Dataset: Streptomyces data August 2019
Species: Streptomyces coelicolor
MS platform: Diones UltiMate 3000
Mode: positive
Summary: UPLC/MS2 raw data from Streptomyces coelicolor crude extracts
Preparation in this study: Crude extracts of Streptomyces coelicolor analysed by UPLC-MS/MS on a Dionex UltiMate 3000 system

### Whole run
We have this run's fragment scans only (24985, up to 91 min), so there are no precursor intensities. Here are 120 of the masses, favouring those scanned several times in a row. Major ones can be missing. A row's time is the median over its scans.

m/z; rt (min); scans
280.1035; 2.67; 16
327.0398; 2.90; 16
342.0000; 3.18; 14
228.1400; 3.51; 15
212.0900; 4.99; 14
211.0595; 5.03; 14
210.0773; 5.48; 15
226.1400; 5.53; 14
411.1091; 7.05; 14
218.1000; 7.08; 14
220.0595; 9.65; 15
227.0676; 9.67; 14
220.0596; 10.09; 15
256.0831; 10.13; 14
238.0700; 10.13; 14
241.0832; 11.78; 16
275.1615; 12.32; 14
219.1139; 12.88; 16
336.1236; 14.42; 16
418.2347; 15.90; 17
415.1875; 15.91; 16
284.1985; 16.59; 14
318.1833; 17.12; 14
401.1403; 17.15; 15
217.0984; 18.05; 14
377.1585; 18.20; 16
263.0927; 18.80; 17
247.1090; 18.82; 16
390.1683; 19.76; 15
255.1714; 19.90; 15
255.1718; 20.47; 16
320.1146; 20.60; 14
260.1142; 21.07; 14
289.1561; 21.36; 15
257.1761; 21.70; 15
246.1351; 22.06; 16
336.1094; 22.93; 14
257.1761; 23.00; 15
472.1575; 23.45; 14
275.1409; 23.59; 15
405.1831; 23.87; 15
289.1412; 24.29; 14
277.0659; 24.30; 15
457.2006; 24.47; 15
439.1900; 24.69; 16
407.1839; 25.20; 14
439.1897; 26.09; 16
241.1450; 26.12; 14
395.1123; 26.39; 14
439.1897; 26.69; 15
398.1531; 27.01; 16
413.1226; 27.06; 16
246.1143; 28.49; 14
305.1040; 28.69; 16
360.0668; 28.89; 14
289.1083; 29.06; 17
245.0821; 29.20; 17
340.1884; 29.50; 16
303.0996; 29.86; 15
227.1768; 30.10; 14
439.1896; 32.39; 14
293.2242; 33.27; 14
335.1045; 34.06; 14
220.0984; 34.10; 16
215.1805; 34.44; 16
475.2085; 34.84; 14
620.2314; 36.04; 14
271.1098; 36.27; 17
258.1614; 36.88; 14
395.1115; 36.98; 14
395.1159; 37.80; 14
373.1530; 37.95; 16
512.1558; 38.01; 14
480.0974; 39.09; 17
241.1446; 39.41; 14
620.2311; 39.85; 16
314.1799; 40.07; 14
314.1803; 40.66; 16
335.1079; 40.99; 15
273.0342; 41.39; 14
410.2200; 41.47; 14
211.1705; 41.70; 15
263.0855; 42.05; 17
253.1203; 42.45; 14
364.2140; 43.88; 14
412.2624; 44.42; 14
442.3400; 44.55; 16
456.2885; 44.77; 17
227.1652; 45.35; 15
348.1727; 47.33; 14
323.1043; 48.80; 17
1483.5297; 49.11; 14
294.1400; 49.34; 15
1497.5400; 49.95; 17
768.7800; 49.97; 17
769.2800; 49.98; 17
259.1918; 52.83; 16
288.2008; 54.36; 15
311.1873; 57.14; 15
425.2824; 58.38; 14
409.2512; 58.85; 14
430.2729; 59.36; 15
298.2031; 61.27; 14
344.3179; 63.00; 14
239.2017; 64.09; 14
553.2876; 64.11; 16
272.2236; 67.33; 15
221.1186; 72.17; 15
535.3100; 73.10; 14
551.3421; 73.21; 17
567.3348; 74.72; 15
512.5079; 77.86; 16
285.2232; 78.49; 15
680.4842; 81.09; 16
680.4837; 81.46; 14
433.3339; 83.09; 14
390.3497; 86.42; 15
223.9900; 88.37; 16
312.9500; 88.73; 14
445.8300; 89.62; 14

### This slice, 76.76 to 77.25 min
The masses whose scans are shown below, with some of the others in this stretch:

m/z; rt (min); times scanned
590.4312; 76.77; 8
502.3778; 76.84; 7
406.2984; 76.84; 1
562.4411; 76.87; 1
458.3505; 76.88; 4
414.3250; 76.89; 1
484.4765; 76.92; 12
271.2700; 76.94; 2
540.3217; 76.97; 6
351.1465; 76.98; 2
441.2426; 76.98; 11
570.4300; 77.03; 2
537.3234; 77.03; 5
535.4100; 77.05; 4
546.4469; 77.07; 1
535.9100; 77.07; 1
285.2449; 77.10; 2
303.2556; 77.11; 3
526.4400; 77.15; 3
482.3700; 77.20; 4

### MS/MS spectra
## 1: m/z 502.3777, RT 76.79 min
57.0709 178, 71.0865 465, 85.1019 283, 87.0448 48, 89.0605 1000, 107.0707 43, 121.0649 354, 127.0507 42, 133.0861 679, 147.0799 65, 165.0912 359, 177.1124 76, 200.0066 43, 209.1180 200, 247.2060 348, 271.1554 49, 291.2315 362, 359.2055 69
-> C27H52NO7+; most likely C27H48O7 as [M+NH4]+. No structure assigned. Estimated probability 0.95. Likely class: Benzene and substituted derivatives.
Candidates for C27H48O7 [M+NH4]+, with the chance of each: CCCCCCC(C)(C)c1ccc(OCCOCCOCCOCCOCCOCCO)cc1: 0.21; CCCCCCCCCc1ccc(OCCOCCOCCOCCOCCOCCO)cc1: 0.14; other: 0.65
Peaks: 57.0709 C4H9+; 71.0865 C5H11+; 85.1019 C6H13+; 87.0448 C4H7O2+; 107.0707 C4H11O3+; 121.0649 C8H9O+; 147.0799 C10H11O+; 165.0912 C10H13O2+; 209.1180 C12H17O3+; 247.2060 C17H27O+; 271.1554 C14H23O5+; 359.2055 C18H31O7+ (loss of C9H21N)

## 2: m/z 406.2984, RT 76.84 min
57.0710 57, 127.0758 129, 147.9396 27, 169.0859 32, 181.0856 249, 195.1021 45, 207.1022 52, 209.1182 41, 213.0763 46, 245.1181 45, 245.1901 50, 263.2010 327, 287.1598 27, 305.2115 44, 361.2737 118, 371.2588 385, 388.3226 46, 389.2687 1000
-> The ion is C24H40NO4+. Estimated probability 0.96.
Peaks: 57.0710 C4H9+; 127.0758 C7H11O2+; 181.0856 C10H13O3+; 195.1021 C11H15O3+; 207.1022 C12H15O3+ (loss of C12H25NO); 209.1182 C12H17O3+ (loss of C12H23NO); 245.1901 C17H25O+ (loss of C7H15NO3); 263.2010 C17H27O2+ (loss of C7H13NO2); 305.2115 C19H29O3+ (loss of C5H11NO); 361.2737 C23H37O3+ (loss of CH3NO); 371.2588 C24H35O3+ (loss of H2O + NH3); 389.2687 C24H37O4+ (loss of NH3)

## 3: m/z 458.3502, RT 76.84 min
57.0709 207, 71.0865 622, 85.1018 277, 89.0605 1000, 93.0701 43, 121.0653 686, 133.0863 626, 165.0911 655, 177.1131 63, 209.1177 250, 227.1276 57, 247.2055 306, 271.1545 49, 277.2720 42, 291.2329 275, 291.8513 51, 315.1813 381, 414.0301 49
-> C25H48NO6+; most likely C25H44O6 as [M+NH4]+. No structure assigned. Estimated probability 0.96. Likely class: Benzene and substituted derivatives.
Candidates for C25H44O6 [M+NH4]+, with the chance of each: CCCCCCC(C)(C)c1ccc(OCCOCCOCCOCCOCCO)cc1: 0.28; CCCCCCCCCc1ccc(OCCOCCOCCOCCOCCO)cc1: 0.14; other: 0.58
Peaks: 57.0709 C4H9+; 71.0865 C5H11+; 85.1018 C6H13+; 93.0701 C7H9+; 121.0653 C8H9O+; 165.0911 C10H13O2+; 209.1177 C12H17O3+; 227.1276 C12H19O4+; 247.2055 C17H27O+; 271.1545 C14H23O5+ (loss of C11H25NO); 315.1813 C16H27O6+ (loss of C9H21N)

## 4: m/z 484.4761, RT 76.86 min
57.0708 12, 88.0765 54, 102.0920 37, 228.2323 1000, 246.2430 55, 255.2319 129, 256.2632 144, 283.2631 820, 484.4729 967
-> Ion formula probably C30H62NO3+. Estimated probability 0.75.
Peaks: 88.0765 C4H10NO+; 228.2323 C14H30NO+; 246.2430 C14H32NO2+; 255.2319 C16H31O2+; 256.2632 C16H34NO+; 283.2631 C18H35O2+; 484.4729 C30H62NO3+ (precursor)

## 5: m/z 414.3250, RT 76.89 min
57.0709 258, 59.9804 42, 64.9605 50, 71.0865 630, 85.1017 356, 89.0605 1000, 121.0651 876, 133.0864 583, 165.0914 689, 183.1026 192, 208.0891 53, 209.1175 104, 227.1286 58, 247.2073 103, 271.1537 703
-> [M+NH4]+ of C23H40O5; a weak lead is nonoxynol 4, CCCCCCCCCc1ccc(OCCOCCOCCOCCO)cc1 or something close to it. Estimated probability 0.51.
Peaks: 57.0709 C4H9+; 71.0865 C5H11+; 85.1017 C6H13+; 121.0651 C8H9O+; 165.0914 C10H13O2+; 183.1026 C10H15O3+; 209.1175 C12H17O3+; 227.1286 C12H19O4+ (loss of C11H25NO); 271.1537 C14H23O5+ (loss of C9H21N)

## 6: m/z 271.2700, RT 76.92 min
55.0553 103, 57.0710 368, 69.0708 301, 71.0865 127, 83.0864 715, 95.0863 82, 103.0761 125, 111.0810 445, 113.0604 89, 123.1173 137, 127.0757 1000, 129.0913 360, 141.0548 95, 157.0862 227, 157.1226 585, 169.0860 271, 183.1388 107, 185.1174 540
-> Small ions: 71.0865 C5H11+, 69.0708 C5H9+, 57.0710 C4H9+.

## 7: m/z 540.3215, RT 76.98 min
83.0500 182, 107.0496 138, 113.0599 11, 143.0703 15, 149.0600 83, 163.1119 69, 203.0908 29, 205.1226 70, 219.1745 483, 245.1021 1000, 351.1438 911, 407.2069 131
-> C28H46NO9+; most likely C28H42O9 as [M+NH4]+. No structure assigned. Estimated probability 0.81.
Candidates for C28H42O9 [M+NH4]+, with the chance of each: CC(=O)OCC(COC(C)=O)(COC(C)=O)COC(=O)CCc1cc(C(C)(C)C)c(O)c(C(C)(C)C)c1 (in silico): 0.20; other: 0.80
Peaks: 83.0500 C5H7O+; 107.0496 C7H7O+; 149.0600 C9H9O2+; 163.1119 C11H15O+; 205.1226 C13H17O2+; 219.1745 C15H23O+; 245.1021 C11H17O6+; 351.1438 C18H23O7+ (loss of C10H23NO2); 407.2069 C22H31O7+ (loss of C6H15NO2)

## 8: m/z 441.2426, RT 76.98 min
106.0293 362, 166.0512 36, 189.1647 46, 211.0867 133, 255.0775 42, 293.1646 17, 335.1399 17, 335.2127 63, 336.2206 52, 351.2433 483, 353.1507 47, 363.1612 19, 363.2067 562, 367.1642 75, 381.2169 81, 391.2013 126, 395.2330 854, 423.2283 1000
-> C25H33N2O5+; most likely C25H32N2O5 as [M+H]+. No structure assigned. Estimated probability 0.76.
Peaks: 106.0293 C6H4NO+; 189.1647 C14H21+; 211.0867 C13H11N2O+; 255.0775 C14H11N2O3+ (loss of C11H22O2); 335.2127 C22H27N2O+ (loss of C3H6O4); 351.2433 C23H31N2O+ (loss of C2H2O4); 353.1507 C20H21N2O4+ (loss of C5H12O); 363.2067 C23H27N2O2+ (loss of C2H6O3); 367.1642 C21H23N2O4+ (loss of C4H10O); 381.2169 C23H29N2O3+ (loss of C2H4O2); 391.2013 C24H27N2O3+; 395.2330 C24H31N2O3+ (loss of CH2O2); 423.2283 C25H31N2O4+ (loss of H2O)

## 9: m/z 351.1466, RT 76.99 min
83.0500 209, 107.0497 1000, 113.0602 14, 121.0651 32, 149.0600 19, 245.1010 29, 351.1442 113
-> Candidate ion formulas, none certain: C18H23O7+ 0.68. The first would be C18H22O7 as [M+H]+. Assuming C18H23O7+: fragment formulas: 107.0497 C7H7O+, 83.0500 C5H7O+.

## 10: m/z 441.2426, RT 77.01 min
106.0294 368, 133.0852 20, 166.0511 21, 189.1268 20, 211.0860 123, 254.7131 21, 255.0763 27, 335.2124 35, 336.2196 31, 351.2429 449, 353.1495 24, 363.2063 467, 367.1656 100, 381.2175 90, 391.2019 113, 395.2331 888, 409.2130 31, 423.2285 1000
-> C25H33N2O5+; most likely C25H32N2O5 as [M+H]+. No structure assigned. Estimated probability 0.76.
Peaks: 106.0294 C6H4NO+; 211.0860 C13H11N2O+; 351.2429 C23H31N2O+ (loss of C2H2O4); 363.2063 C23H27N2O2+ (loss of C2H6O3); 367.1656 C21H23N2O4+ (loss of C4H10O); 381.2175 C23H29N2O3+ (loss of C2H4O2); 391.2019 C24H27N2O3+; 395.2331 C24H31N2O3+ (loss of CH2O2); 423.2285 C25H31N2O4+ (loss of H2O)

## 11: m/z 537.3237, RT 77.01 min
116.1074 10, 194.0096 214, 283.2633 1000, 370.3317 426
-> C29H49N2O3S2+; most likely C29H48N2O3S2 as [M+H]+. No structure assigned. Estimated probability 0.72.
Candidates for C29H48N2O3S2 [M+H]+, with the chance of each: CCCCCCCCCCCCCCCC(=O)OCCN(CCO)CCSc1nc2ccccc2s1 (in silico): 0.23; other: 0.77
Peaks: 194.0096 C9H8NS2+; 283.2633 C18H35O2+; 370.3317 C22H44NO3+ (loss of C7H5NS2)

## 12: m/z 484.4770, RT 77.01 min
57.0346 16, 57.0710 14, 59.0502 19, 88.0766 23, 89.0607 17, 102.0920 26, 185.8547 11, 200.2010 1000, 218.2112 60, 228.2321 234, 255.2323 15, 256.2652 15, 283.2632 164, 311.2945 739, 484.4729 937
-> Ion formula probably C30H62NO3+. This scan alone may not settle the call. Estimated probability 0.76.
Peaks: 200.2010 C12H26NO+; 218.2112 C12H28NO2+; 228.2321 C14H30NO+; 283.2632 C18H35O2+; 311.2945 C20H39O2+ (loss of C10H23NO); 484.4729 C30H62NO3+ (precursor)

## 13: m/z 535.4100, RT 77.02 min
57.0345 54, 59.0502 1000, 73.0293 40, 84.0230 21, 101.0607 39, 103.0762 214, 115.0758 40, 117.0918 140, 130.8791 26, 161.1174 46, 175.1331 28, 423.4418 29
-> Small ions: 117.0918 C6H13O2+, 103.0762 C5H11O2+, 59.0502 C3H7O+, 57.0345 C3H5O+.

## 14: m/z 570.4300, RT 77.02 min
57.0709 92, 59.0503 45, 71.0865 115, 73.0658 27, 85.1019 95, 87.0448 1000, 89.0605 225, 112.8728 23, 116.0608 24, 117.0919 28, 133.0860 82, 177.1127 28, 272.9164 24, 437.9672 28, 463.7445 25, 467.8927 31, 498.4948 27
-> Small ions: 89.0605 C4H9O2+, 87.0448 C4H7O2+, 85.1019 C6H13+, 71.0865 C5H11+, 57.0709 C4H9+. Possible markers: 89.0605 (polyethylene glycol unit). Candidate ion formulas, none certain: C32H61NO5P+ 0.18; C34H56N3O4+ 0.11.

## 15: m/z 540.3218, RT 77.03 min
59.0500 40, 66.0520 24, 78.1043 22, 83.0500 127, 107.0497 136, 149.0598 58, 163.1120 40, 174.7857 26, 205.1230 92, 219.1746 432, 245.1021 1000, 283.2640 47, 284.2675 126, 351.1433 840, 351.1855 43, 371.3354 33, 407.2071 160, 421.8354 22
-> C28H46NO9+; most likely C28H42O9 as [M+NH4]+. No structure assigned. Estimated probability 0.80.
Candidates for C28H42O9 [M+NH4]+, with the chance of each: CC(=O)OCC(COC(C)=O)(COC(C)=O)COC(=O)CCc1cc(C(C)(C)C)c(O)c(C(C)(C)C)c1 (in silico): 0.20; other: 0.80
Peaks: 83.0500 C5H7O+; 107.0497 C7H7O+; 149.0598 C9H9O2+; 163.1120 C11H15O+; 205.1230 C13H17O2+; 219.1746 C15H23O+; 245.1021 C11H17O6+; 283.2640 C18H35O2+; 351.1433 C18H23O7+ (loss of C10H23NO2); 407.2071 C22H31O7+ (loss of C6H15NO2)

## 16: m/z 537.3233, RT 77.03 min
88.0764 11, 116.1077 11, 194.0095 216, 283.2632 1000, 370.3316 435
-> C29H49N2O3S2+; most likely C29H48N2O3S2 as [M+H]+. No structure assigned. Estimated probability 0.72.
Candidates for C29H48N2O3S2 [M+H]+, with the chance of each: CCCCCCCCCCCCCCCC(=O)OCCN(CCO)CCSc1nc2ccccc2s1 (in silico): 0.23; other: 0.77
Peaks: 194.0095 C9H8NS2+; 283.2632 C18H35O2+; 370.3316 C22H44NO3+ (loss of C7H5NS2)

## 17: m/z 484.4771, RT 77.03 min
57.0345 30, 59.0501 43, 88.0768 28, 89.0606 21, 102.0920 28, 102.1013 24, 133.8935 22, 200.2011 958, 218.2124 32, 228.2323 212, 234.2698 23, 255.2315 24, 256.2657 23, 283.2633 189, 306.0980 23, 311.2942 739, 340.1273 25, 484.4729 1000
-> Ion formula probably C30H62NO3+. This scan alone may not settle the call. Estimated probability 0.52.
Peaks: 59.0501 C3H7O+; 200.2011 C12H26NO+; 228.2323 C14H30NO+; 283.2633 C18H35O2+; 311.2942 C20H39O2+ (loss of C10H23NO); 484.4729 C30H62NO3+ (precursor)

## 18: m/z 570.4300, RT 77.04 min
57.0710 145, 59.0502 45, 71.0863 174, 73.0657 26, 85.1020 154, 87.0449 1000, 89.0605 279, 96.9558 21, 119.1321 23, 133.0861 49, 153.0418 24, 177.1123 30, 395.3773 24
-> Small ions: 89.0605 C4H9O2+, 87.0449 C4H7O2+, 85.1020 C6H13+, 71.0863 C5H11+, 57.0710 C4H9+. Possible markers: 89.0605 (polyethylene glycol unit). Candidate ion formulas, none certain: C34H56N3O4+ 0.17.

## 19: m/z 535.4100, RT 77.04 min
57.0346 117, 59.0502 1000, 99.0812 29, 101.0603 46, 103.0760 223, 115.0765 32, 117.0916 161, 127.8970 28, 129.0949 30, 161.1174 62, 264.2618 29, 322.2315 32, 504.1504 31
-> Small ions: 117.0916 C6H13O2+, 103.0760 C5H11O2+, 59.0502 C3H7O+, 57.0346 C3H5O+.

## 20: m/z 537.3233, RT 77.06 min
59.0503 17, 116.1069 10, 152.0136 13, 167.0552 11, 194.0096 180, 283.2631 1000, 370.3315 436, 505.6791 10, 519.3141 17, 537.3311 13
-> C29H49N2O3S2+; most likely C29H48N2O3S2 as [M+H]+. No structure assigned. Estimated probability 0.72.
Candidates for C29H48N2O3S2 [M+H]+, with the chance of each: CCCCCCCCCCCCCCCC(=O)OCCN(CCO)CCSc1nc2ccccc2s1 (in silico): 0.23; other: 0.77
Peaks: 194.0096 C9H8NS2+; 283.2631 C18H35O2+; 370.3315 C22H44NO3+ (loss of C7H5NS2)

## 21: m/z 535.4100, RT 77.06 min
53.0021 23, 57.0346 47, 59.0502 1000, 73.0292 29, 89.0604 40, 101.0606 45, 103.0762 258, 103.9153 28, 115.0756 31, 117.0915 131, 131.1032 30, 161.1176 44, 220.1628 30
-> Small ions: 117.0915 C6H13O2+, 103.0762 C5H11O2+, 59.0502 C3H7O+.

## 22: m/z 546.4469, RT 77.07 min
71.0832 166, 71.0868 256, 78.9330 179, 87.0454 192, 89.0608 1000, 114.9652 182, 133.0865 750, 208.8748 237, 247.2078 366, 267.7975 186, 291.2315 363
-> Small ions: 133.0865 C6H13O3+, 89.0608 C4H9O2+. Possible markers: 133.0865 (polyethylene glycol unit), 89.0608 (polyethylene glycol unit).

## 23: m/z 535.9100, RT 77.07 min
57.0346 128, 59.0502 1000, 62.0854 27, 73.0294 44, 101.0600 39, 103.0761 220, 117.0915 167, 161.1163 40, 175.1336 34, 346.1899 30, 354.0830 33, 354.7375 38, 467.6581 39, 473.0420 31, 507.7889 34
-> Small ions: 117.0915 C6H13O2+, 103.0761 C5H11O2+, 59.0502 C3H7O+, 57.0346 C3H5O+.

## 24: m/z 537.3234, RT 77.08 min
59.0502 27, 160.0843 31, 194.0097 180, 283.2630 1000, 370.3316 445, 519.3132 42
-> C29H49N2O3S2+; most likely C29H48N2O3S2 as [M+H]+. No structure assigned. Estimated probability 0.72.
Candidates for C29H48N2O3S2 [M+H]+, with the chance of each: CCCCCCCCCCCCCCCC(=O)OCCN(CCO)CCSc1nc2ccccc2s1 (in silico): 0.23; other: 0.77
Peaks: 194.0097 C9H8NS2+; 283.2630 C18H35O2+; 370.3316 C22H44NO3+ (loss of C7H5NS2)

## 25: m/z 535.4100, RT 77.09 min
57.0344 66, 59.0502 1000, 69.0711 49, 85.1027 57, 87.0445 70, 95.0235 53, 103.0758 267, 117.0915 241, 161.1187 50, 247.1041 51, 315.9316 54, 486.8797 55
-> Small ions: 117.0915 C6H13O2+, 103.0758 C5H11O2+, 95.0235 C4H3N2O+, 87.0445 C4H7O2+, 59.0502 C3H7O+, 57.0344 C3H5O+.

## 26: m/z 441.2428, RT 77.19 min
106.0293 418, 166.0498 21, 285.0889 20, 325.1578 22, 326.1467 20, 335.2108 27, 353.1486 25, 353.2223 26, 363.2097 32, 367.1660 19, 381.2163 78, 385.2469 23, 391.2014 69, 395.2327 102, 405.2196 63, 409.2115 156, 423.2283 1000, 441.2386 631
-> C25H33N2O5+; most likely C25H32N2O5 as [M+H]+. No structure assigned. Estimated probability 0.72.
Peaks: 106.0293 C6H4NO+; 381.2163 C23H29N2O3+ (loss of C2H4O2); 391.2014 C24H27N2O3+; 395.2327 C24H31N2O3+ (loss of CH2O2); 405.2196 C25H29N2O3+ (loss of 2 H2O); 409.2115 C24H29N2O4+ (loss of CH4O); 423.2283 C25H31N2O4+ (loss of H2O); 441.2386 C25H33N2O5+ (precursor)

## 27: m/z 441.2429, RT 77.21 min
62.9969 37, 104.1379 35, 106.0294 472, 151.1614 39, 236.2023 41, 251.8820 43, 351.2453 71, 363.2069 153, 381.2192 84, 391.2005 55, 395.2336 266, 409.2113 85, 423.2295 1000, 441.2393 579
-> Ion formula probably C25H33N2O5+. Estimated probability 0.85.
Peaks: 106.0294 C6H4NO+; 236.2023 C15H26NO+; 351.2453 C23H31N2O+ (loss of C2H2O4); 363.2069 C23H27N2O2+ (loss of C2H6O3); 381.2192 C23H29N2O3+ (loss of C2H4O2); 391.2005 C24H27N2O3+; 395.2336 C24H31N2O3+ (loss of CH2O2); 409.2113 C24H29N2O4+ (loss of CH4O); 423.2295 C25H31N2O4+ (loss of H2O); 441.2393 C25H33N2O5+ (precursor)

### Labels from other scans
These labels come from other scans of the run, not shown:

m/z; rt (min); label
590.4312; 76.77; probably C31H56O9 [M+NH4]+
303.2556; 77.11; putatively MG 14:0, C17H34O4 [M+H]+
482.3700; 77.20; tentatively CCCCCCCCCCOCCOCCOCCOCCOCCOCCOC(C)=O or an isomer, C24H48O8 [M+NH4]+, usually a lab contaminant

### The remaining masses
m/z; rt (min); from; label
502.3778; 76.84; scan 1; probably C27H48O7 [M+NH4]+
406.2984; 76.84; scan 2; C24H40NO4+
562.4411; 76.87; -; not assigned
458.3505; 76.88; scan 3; probably C25H44O6 [M+NH4]+
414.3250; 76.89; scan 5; tentatively nonoxynol 4 or an isomer, C23H40O5 [M+NH4]+, usually a lab contaminant
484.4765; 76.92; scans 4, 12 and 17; tentatively C30H62NO3+
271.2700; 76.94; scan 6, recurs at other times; not assigned (perhaps background, or a peak's tail)
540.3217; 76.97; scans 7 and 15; probably C28H42O9 [M+NH4]+
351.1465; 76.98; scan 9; not assigned
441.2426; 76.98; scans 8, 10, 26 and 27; probably C25H32N2O5 [M+H]+
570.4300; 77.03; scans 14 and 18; not assigned
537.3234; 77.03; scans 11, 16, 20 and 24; probably C29H48N2O3S2 [M+H]+
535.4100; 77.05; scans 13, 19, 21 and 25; not assigned
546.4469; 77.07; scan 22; not assigned
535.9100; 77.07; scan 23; not assigned
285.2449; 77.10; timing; probably [M+H-H2O]+ of the molecule that gives 303.2556 (putatively MG 14:0)
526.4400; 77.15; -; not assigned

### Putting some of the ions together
- At 77.11 min, 2 masses probably come from one molecule, putatively MG 14:0 (C17H34O4): 303.2556 [M+H]+ and 285.2449 [M+H-H2O]+.